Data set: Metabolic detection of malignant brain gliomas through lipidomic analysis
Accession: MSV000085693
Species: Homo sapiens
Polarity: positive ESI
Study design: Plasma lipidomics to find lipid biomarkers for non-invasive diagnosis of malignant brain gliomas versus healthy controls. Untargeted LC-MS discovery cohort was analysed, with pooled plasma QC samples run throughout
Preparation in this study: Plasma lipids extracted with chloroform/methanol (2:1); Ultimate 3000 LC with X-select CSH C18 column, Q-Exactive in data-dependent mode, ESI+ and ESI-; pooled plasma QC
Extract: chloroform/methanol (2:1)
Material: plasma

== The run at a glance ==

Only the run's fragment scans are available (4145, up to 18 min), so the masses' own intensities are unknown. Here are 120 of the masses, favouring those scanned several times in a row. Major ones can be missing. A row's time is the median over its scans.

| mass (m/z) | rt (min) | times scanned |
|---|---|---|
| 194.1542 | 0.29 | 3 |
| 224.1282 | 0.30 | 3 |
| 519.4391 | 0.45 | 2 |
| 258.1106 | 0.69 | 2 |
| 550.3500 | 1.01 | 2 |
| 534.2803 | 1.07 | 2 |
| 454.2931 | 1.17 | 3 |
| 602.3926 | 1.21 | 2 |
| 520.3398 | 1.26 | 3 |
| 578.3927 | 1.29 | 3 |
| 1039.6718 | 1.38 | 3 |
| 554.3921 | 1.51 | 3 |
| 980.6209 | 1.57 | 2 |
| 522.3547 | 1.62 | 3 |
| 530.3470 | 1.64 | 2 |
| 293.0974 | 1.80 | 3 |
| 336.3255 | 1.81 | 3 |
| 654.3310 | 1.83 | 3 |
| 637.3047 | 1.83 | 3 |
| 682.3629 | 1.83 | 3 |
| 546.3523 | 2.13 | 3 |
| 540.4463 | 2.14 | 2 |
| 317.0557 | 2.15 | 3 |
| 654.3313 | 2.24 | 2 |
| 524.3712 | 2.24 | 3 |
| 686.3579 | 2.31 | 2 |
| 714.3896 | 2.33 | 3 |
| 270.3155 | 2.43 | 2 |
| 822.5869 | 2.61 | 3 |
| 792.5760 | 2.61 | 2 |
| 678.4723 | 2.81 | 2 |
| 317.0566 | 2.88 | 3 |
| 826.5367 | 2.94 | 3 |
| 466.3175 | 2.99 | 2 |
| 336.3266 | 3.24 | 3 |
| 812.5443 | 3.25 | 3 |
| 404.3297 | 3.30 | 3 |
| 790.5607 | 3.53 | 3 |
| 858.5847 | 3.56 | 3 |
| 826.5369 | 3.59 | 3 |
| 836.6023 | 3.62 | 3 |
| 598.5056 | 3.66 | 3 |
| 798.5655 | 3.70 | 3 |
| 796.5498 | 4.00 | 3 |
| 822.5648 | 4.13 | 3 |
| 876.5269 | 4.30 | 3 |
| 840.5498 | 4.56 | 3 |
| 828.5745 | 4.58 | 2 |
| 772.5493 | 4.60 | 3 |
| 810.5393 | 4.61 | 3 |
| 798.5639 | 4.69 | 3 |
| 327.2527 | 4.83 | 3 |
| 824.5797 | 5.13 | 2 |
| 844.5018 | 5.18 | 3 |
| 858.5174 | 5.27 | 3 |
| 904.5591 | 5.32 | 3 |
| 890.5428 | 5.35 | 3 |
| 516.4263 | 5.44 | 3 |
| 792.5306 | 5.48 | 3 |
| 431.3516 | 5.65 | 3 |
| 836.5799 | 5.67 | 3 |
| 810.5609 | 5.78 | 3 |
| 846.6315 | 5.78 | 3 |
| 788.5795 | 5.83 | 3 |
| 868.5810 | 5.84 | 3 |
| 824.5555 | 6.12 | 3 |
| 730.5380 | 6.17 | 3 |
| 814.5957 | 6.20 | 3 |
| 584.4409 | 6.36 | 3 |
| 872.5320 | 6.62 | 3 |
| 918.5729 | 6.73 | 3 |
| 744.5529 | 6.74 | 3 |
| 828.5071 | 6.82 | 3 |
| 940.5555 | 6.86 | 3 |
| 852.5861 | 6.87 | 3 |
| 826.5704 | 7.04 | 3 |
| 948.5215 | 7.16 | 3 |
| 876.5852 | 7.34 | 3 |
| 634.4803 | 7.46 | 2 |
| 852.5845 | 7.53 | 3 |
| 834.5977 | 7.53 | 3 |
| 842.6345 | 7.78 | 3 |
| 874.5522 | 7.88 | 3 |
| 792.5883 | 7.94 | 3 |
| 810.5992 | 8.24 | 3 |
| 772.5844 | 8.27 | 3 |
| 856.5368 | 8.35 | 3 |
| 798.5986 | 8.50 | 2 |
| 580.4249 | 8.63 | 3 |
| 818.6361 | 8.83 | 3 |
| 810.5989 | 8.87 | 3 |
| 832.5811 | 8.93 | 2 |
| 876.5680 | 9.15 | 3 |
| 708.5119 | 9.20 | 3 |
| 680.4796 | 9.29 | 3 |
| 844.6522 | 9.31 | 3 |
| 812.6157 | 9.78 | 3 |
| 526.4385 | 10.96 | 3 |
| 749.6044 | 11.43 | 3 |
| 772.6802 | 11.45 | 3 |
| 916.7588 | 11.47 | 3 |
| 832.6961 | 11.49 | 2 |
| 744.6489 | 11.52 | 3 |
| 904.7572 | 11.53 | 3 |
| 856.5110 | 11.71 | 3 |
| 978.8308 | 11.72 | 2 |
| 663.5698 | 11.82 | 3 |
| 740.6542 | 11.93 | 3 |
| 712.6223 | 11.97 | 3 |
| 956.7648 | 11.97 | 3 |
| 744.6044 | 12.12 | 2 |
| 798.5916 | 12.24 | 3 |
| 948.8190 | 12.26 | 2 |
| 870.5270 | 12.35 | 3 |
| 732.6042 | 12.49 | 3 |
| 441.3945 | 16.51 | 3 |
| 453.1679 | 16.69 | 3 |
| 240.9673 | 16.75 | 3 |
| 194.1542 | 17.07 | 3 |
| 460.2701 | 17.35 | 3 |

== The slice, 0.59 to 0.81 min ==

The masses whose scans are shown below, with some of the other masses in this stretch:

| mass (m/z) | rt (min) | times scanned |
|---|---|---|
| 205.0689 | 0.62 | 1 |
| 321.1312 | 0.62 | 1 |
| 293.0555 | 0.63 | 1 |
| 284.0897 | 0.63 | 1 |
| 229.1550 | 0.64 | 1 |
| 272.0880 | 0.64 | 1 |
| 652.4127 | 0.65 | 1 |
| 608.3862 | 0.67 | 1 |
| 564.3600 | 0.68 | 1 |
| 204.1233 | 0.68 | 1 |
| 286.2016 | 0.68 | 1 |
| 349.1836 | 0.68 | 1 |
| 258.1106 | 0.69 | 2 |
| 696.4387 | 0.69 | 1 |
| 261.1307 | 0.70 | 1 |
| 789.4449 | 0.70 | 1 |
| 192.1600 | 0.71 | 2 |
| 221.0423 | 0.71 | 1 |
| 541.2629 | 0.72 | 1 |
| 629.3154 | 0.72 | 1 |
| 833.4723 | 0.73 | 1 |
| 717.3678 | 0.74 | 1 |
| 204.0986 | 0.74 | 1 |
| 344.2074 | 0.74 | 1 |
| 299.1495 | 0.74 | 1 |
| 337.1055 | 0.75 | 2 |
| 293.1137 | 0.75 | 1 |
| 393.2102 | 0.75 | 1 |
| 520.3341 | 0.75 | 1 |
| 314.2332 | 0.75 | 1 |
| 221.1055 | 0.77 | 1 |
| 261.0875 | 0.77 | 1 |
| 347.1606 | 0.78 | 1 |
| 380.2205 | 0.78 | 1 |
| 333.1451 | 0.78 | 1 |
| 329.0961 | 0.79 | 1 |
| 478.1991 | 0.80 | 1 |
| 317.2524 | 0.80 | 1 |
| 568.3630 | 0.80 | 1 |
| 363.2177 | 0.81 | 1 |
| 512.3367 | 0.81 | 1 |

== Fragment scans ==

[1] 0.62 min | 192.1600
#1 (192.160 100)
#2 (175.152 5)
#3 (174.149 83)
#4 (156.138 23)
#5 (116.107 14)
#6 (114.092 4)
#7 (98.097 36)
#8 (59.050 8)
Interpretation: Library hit: Triisopropanolamine; C9H21NO3; [M+H]+; CC(O)CN(CC(C)O)CC(C)O.
Peak formulas, by exact mass:
  192.160: C9H22NO3+ (precursor)
  174.149: C9H20NO2+ (loss of H2O)
  156.138: C9H18NO+ (loss of 2 H2O)
  116.107: C6H14NO+ (loss of C3H8O2)
  114.092: C6H12NO+
  98.097: C6H12N+
  59.050: C3H7O+

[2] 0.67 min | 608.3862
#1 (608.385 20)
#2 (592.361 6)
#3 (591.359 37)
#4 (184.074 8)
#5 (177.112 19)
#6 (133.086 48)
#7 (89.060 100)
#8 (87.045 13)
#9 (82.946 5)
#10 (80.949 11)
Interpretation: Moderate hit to HO-PEG13-OH, OCCOCCOCCOCCOCCOCCOCCOCCOCCOCCOCCOCCOCCO; C26H54O14 as [M+NH4]+. The formula is firmer than the structure.
Peak formulas, by exact mass:
  608.385: C26H58NO14+ (precursor)
  177.112: C8H17O4+
  133.086: C6H13O3+
  89.060: C4H9O2+
  87.045: C4H7O2+

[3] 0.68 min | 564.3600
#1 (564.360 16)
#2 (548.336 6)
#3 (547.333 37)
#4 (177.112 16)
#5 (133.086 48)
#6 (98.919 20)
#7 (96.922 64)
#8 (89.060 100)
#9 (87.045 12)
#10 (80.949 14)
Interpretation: Likely dodecaethylene glycol, OCCOCCOCCOCCOCCOCCOCCOCCOCCOCCOCCOCCO (C24H50O13, [M+NH4]+). A better scan would help confirm this. (p = 0.75).
Peak formulas, by exact mass:
  564.360: C24H54NO13+ (precursor)
  547.333: C24H51O13+ (loss of NH3)
  177.112: C8H17O4+
  133.086: C6H13O3+
  89.060: C4H9O2+
  87.045: C4H7O2+
Ranked candidates for C24H50O13 [M+NH4]+:
  75% dodecaethylene glycol, OCCOCCOCCOCCOCCOCCOCCOCCOCCOCCOCCOCCO
  25% none of these

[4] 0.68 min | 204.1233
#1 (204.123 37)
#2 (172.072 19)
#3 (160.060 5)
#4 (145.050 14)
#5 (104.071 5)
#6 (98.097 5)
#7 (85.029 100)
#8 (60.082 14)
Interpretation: Level 2: Acetylcarnitine | C9H18NO4 | [M]+ | CC(=O)OC(CC(=O)O)C[N+](C)(C)C.
Peak formulas, by exact mass:
  204.123: C9H18NO4+ (precursor)
  145.050: C6H9O4+ (loss of C3H9N)
  85.029: C4H5O2+ acylcarnitine marker
  60.082: C3H10N+ protonated trimethylamine

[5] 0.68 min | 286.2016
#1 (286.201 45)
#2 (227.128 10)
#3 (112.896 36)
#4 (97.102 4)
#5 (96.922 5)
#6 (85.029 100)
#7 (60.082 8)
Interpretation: Level 3: CAR 8:1 | C15H27NO4 | [M+H]+.
Peak formulas, by exact mass:
  286.201: C15H28NO4+ (precursor)
  227.128: C12H19O4+ (loss of C3H9N)
  97.102: C7H13+
  85.029: C4H5O2+
  60.082: C3H10N+

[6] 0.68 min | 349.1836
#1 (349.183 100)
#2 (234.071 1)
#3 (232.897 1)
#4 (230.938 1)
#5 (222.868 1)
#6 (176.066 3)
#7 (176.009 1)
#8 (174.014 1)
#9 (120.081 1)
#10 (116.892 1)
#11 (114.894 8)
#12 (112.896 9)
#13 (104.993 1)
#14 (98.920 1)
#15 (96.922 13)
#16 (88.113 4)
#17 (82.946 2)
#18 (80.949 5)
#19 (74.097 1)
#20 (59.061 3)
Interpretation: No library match. No confident formula. Fragments with one fitting formula: 88.113 C5H14N+, 74.097 C4H12N+, 59.061 C2H7N2+.

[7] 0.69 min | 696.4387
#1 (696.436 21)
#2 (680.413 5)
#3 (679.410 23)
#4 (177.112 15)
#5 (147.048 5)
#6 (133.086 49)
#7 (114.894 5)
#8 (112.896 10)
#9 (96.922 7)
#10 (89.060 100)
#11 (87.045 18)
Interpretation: Likely HO-PEG15-OH, OCCOCCOCCOCCOCCOCCOCCOCCOCCOCCOCCOCCOCCOCCOCCO (C30H62O16, [M+NH4]+). (p = 0.86). Class: Organooxygen compounds.
Peak formulas, by exact mass:
  696.436: C30H66NO16+ (precursor)
  679.410: C30H63O16+ (loss of NH3)
  177.112: C8H17O4+
  133.086: C6H13O3+
  89.060: C4H9O2+
  87.045: C4H7O2+
Ranked candidates for C30H62O16 [M+NH4]+:
  86% HO-PEG15-OH, OCCOCCOCCOCCOCCOCCOCCOCCOCCOCCOCCOCCOCCOCCOCCO
  14% none of these

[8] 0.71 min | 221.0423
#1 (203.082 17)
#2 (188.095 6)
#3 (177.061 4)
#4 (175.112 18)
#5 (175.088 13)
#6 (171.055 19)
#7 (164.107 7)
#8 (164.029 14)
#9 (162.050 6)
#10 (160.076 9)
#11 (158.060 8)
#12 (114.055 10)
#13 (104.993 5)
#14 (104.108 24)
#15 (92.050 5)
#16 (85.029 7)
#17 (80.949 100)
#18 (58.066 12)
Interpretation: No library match. No confident formula. Fragments with one fitting formula: 114.055 C5H8NO2+, 85.029 C4H5O2+, 58.066 C3H8N+.

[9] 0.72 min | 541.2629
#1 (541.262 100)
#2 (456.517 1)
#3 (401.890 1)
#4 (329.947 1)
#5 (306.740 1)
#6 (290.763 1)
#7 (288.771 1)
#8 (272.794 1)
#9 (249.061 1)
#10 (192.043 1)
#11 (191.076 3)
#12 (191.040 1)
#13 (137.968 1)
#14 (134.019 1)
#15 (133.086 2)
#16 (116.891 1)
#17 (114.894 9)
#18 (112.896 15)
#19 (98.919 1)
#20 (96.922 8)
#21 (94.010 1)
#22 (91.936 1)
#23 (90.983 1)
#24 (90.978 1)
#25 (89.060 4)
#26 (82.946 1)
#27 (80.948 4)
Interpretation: Best ion formula, uncertain: C22H46KO12+. Another ion of the same compound would help confirm this.

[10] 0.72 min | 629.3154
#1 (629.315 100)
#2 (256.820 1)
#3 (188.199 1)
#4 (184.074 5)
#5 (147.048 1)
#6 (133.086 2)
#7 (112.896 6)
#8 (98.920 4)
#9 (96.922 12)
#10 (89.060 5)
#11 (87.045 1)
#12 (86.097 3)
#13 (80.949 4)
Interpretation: Comes out with scan 2, and the two masses fit one molecule, C26H54O14, as [M+NH4]+ there and [M+K]+ here. Going by this scan only: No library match. No confident formula. Fragments with one fitting formula: 89.060 C4H9O2+, 87.045 C4H7O2+, 86.097 C5H12N+. Often a marker: 89.060 (polyethylene glycol unit); isomers are possible.

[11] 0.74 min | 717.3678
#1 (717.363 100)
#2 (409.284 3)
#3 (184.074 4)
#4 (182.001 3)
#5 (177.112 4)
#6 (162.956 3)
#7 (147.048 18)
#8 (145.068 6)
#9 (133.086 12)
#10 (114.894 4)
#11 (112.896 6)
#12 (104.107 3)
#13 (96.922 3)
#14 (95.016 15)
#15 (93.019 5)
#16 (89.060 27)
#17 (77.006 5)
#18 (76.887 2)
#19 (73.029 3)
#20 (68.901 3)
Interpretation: Appears at about the same time as scan 7, and together they fit one molecule, C30H62O16, as [M+NH4]+ there and [M+K]+ here. From this scan alone: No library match. No confident formula. Fragments with one fitting formula: 104.107 C5H14NO+, 89.060 C4H9O2+, 73.029 C3H5O2+. Often a marker: 89.060 (polyethylene glycol unit); isomers are possible.

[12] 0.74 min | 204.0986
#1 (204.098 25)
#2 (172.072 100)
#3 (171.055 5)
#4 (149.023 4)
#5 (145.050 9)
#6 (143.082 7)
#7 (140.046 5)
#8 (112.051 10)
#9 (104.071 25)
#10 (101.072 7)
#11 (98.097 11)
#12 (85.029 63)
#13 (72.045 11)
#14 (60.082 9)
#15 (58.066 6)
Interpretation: Ion formula C7H14N3O4+; adduct and structure open. (p = 0.94).
Peak formulas, by exact mass:
  204.098: C7H14N3O4+ (precursor)
  172.072: C6H10N3O3+ (loss of CH4O)
  145.050: C6H9O4+ (loss of CH5N3)
  143.082: C6H11N2O2+ (loss of CH3NO2)
  140.046: C5H6N3O2+
  112.051: C4H6N3O+ (loss of C3H8O3)
  104.071: C4H10NO2+
  101.072: C4H9N2O+
  98.097: C6H12N+
  85.029: C4H5O2+
  72.045: C3H6NO+
  60.082: C3H10N+
  58.066: C3H8N+

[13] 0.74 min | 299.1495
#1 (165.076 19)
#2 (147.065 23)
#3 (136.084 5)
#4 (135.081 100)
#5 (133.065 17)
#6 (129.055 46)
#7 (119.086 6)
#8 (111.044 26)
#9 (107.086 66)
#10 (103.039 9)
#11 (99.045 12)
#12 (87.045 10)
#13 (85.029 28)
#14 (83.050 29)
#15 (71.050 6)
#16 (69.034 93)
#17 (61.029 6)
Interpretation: C15H23O6+; most likely C15H22O6 as [M+H]+. No structure assigned. (p = 0.98).
Peak formulas, by exact mass:
  165.076: C6H13O5+
  147.065: C6H11O4+
  135.081: C9H11O+
  133.065: C9H9O+
  129.055: C6H9O3+
  119.086: C9H11+
  111.044: C6H7O2+
  107.086: C8H11+
  103.039: C4H7O3+
  99.045: C5H7O2+
  87.045: C4H7O2+
  85.029: C4H5O2+
  83.050: C5H7O+
  71.050: C4H7O+
  69.034: C4H5O+
  61.029: C2H5O2+
Ranked candidates for C15H22O6 [M+H]+:
  14% Cc1ccc(C2OCC(O)C(C(O)C(O)CO)O2)cc1C
  11% Cc1ccc(C2OC(CO)C(O)C(C(O)CO)O2)cc1C
  5% Cc1ccc(C2OCC(O)C(C(O)C(O)CO)O2)c(C)c1
  70% none of these

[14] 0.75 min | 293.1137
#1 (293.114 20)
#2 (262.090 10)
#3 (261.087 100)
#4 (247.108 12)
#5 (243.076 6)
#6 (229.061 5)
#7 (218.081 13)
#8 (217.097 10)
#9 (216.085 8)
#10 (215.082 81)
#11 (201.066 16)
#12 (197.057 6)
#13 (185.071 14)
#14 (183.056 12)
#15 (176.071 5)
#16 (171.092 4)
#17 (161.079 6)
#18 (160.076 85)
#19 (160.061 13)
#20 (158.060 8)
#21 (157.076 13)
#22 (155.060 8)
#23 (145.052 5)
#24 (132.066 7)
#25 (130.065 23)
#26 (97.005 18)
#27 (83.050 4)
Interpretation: Likely calcium adduct ion: CaC11H22N2O3Na+. (p = 0.67)

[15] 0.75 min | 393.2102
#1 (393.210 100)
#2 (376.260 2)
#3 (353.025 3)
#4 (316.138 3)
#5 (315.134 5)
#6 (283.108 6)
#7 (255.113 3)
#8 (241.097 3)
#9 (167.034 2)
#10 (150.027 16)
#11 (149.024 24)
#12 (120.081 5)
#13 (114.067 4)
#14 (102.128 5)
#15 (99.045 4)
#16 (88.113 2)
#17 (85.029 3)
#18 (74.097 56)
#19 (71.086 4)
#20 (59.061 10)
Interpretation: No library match. No confident formula. Fragments with one fitting formula: 120.081 C8H10N+, 102.128 C6H16N+, 85.029 C4H5O2+, 74.097 C4H12N+, 71.086 C5H11+, 59.061 C2H7N2+.

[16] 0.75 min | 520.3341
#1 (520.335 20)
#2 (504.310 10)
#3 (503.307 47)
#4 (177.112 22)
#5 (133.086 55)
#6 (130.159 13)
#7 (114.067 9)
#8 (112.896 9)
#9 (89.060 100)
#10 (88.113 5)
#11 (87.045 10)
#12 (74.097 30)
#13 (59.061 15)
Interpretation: Ion formula C22H50NO12+; adduct and structure open. (p = 0.94).
Peak formulas, by exact mass:
  520.335: C22H50NO12+ (precursor)
  503.307: C22H47O12+ (loss of NH3)
  177.112: C8H17O4+
  133.086: C6H13O3+
  89.060: C4H9O2+
  87.045: C4H7O2+

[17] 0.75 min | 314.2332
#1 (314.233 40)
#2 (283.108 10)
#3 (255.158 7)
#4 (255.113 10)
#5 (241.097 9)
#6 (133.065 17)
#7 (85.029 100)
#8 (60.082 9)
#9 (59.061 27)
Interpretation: Level 3: CAR 10:1 | C17H31NO4 | [M+H]+.
Peak formulas, by exact mass:
  314.233: C17H32NO4+ (precursor)
  133.065: C9H9O+
  85.029: C4H5O2+
  60.082: C3H10N+

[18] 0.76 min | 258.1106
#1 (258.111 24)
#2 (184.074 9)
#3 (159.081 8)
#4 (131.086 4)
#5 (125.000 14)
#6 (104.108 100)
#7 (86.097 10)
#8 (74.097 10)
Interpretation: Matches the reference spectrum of Glycero-3-phosphocholine. Formula C8H21NO6P, ion [M]+, structure C[N+](C)(C)CCOP(=O)(O)OCC(O)CO.
Peak formulas, by exact mass:
  258.111: C8H21NO6P+ (precursor)
  125.000: C2H6O4P+
  104.108: C5H14NO+
  86.097: C5H12N+

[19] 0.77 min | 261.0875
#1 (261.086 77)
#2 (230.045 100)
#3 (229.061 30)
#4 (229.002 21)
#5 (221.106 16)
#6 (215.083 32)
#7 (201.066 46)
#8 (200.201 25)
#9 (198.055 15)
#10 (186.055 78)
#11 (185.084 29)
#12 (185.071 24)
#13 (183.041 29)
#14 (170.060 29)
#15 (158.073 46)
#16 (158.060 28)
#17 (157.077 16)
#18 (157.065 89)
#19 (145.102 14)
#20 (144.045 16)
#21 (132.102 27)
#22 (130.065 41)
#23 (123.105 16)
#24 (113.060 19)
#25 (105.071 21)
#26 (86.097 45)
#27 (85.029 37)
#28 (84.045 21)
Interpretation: Likely calcium adduct ion: CaC7H17N4O4+. (p = 0.56)

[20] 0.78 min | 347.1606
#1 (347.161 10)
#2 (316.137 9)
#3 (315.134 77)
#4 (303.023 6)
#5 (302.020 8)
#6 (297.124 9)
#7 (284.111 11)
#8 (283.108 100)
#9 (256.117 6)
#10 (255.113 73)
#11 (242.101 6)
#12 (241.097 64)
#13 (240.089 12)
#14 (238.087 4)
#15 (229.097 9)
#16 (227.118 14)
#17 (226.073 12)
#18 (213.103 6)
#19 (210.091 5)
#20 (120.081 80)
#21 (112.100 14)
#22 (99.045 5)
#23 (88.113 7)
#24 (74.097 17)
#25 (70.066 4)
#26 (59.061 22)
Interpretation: C18H23N2O5+; most likely C18H22N2O5 as [M+H]+. No structure assigned. (p = 0.93).
Peak formulas, by exact mass:
  347.161: C18H23N2O5+ (precursor)
  315.134: C17H19N2O4+ (loss of CH4O)
  297.124: C17H17N2O3+
  283.108: C16H15N2O3+
  255.113: C15H15N2O2+ (loss of C3H8O3)
  241.097: C14H13N2O2+
  240.089: C11H14NO5+
  238.087: C15H12NO2+
  229.097: C13H13N2O2+
  227.118: C14H15N2O+
  226.073: C10H12NO5+
  213.103: C13H13N2O+
  210.091: C14H12NO+
  120.081: C8H10N+
  99.045: C5H7O2+
  88.113: C5H14N+
  74.097: C4H12N+
  70.066: C4H8N+
  59.061: C2H7N2+

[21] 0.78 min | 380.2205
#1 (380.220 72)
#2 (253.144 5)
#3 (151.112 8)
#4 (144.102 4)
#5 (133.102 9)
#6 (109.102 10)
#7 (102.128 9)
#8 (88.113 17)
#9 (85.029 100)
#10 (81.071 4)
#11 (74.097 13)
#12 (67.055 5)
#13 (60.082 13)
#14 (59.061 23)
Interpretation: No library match. Candidate ion formulas, none certain: C16H34N3O5S+, score 0.14. Fragments with one fitting formula: 133.102 C10H13+, 109.102 C8H13+, 102.128 C6H16N+, 88.113 C5H14N+, 85.029 C4H5O2+, 74.097 C4H12N+, 67.055 C5H7+, 60.082 C3H10N+, 59.061 C2H7N2+. Often a marker: 85.029 (the acylcarnitine marker); isomers are possible.

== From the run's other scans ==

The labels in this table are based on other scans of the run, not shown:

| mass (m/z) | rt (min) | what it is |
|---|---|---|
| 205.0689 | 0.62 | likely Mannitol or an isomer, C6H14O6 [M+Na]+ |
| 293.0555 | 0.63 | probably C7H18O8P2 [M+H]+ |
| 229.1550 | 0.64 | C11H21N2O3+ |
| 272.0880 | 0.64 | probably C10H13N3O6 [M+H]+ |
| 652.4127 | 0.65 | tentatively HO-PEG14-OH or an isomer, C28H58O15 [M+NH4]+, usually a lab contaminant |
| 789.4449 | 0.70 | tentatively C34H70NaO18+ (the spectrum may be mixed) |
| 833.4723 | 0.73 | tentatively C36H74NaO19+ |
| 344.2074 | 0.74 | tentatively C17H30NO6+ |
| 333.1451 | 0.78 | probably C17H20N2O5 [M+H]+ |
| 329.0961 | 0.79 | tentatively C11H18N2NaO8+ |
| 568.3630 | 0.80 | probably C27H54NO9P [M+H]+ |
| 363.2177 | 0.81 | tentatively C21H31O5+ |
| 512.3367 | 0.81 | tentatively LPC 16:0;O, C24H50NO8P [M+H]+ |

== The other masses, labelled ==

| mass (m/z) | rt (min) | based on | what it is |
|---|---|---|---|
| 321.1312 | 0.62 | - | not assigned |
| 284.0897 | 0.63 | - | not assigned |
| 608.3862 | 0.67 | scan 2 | tentatively HO-PEG13-OH or an isomer, C26H54O14 [M+NH4]+, usually a lab contaminant |
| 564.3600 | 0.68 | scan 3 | likely dodecaethylene glycol, C24H50O13 [M+NH4]+, usually a lab contaminant |
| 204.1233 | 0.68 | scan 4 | putatively Acetylcarnitine, C9H18NO4 [M]+ |
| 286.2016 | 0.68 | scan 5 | CAR 8:1, C15H27NO4 [M+H]+ |
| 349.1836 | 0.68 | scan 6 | not assigned |
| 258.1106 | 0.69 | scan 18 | putatively Glycero-3-phosphocholine, C8H21NO6P [M]+ |
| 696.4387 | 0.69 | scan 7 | likely HO-PEG15-OH, C30H62O16 [M+NH4]+, usually a lab contaminant |
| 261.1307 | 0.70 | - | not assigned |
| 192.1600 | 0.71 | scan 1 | putatively Triisopropanolamine, C9H21NO3 [M+H]+, usually a lab contaminant |
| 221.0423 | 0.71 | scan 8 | not assigned |
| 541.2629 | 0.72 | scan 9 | tentatively C22H46KO12+ |
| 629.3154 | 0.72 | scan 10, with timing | probably [M+K]+ of the molecule that gives 608.3862 (tentatively HO-PEG13-OH or an isomer), usually a lab contaminant |
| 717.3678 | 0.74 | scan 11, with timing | probably [M+K]+ of the molecule that gives 696.4387 (likely HO-PEG15-OH), usually a lab contaminant |
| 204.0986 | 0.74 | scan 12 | C7H14N3O4+ |
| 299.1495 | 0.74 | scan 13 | probably C15H22O6 [M+H]+ |
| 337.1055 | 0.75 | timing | probably [M+K]+ of the molecule that gives 299.1495 (C15H22O6) |
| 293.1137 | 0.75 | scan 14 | probably a calcium adduct ion |
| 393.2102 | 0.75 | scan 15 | not assigned |
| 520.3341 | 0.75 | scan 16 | C22H50NO12+ |
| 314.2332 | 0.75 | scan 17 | CAR 10:1, C17H31NO4 [M+H]+ |
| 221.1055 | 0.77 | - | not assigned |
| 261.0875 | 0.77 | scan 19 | probably a calcium adduct ion |
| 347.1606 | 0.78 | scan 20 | probably C18H22N2O5 [M+H]+ |
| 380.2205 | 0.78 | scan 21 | not assigned |
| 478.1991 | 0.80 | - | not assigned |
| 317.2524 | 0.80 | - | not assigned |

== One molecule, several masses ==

- At 0.67 min, 2 masses probably come from one molecule, tentatively HO-PEG13-OH or an isomer (C26H54O14), usually a lab contaminant: 608.3862 [M+NH4]+ and 629.3154 [M+K]+.
- At 0.69 min, 2 masses probably come from one molecule, likely HO-PEG15-OH (C30H62O16), usually a lab contaminant: 696.4387 [M+NH4]+ and 717.3678 [M+K]+.
- At 0.74 min, 2 masses probably come from one molecule, C15H22O6: 299.1495 [M+H]+ and 337.1055 [M+K]+.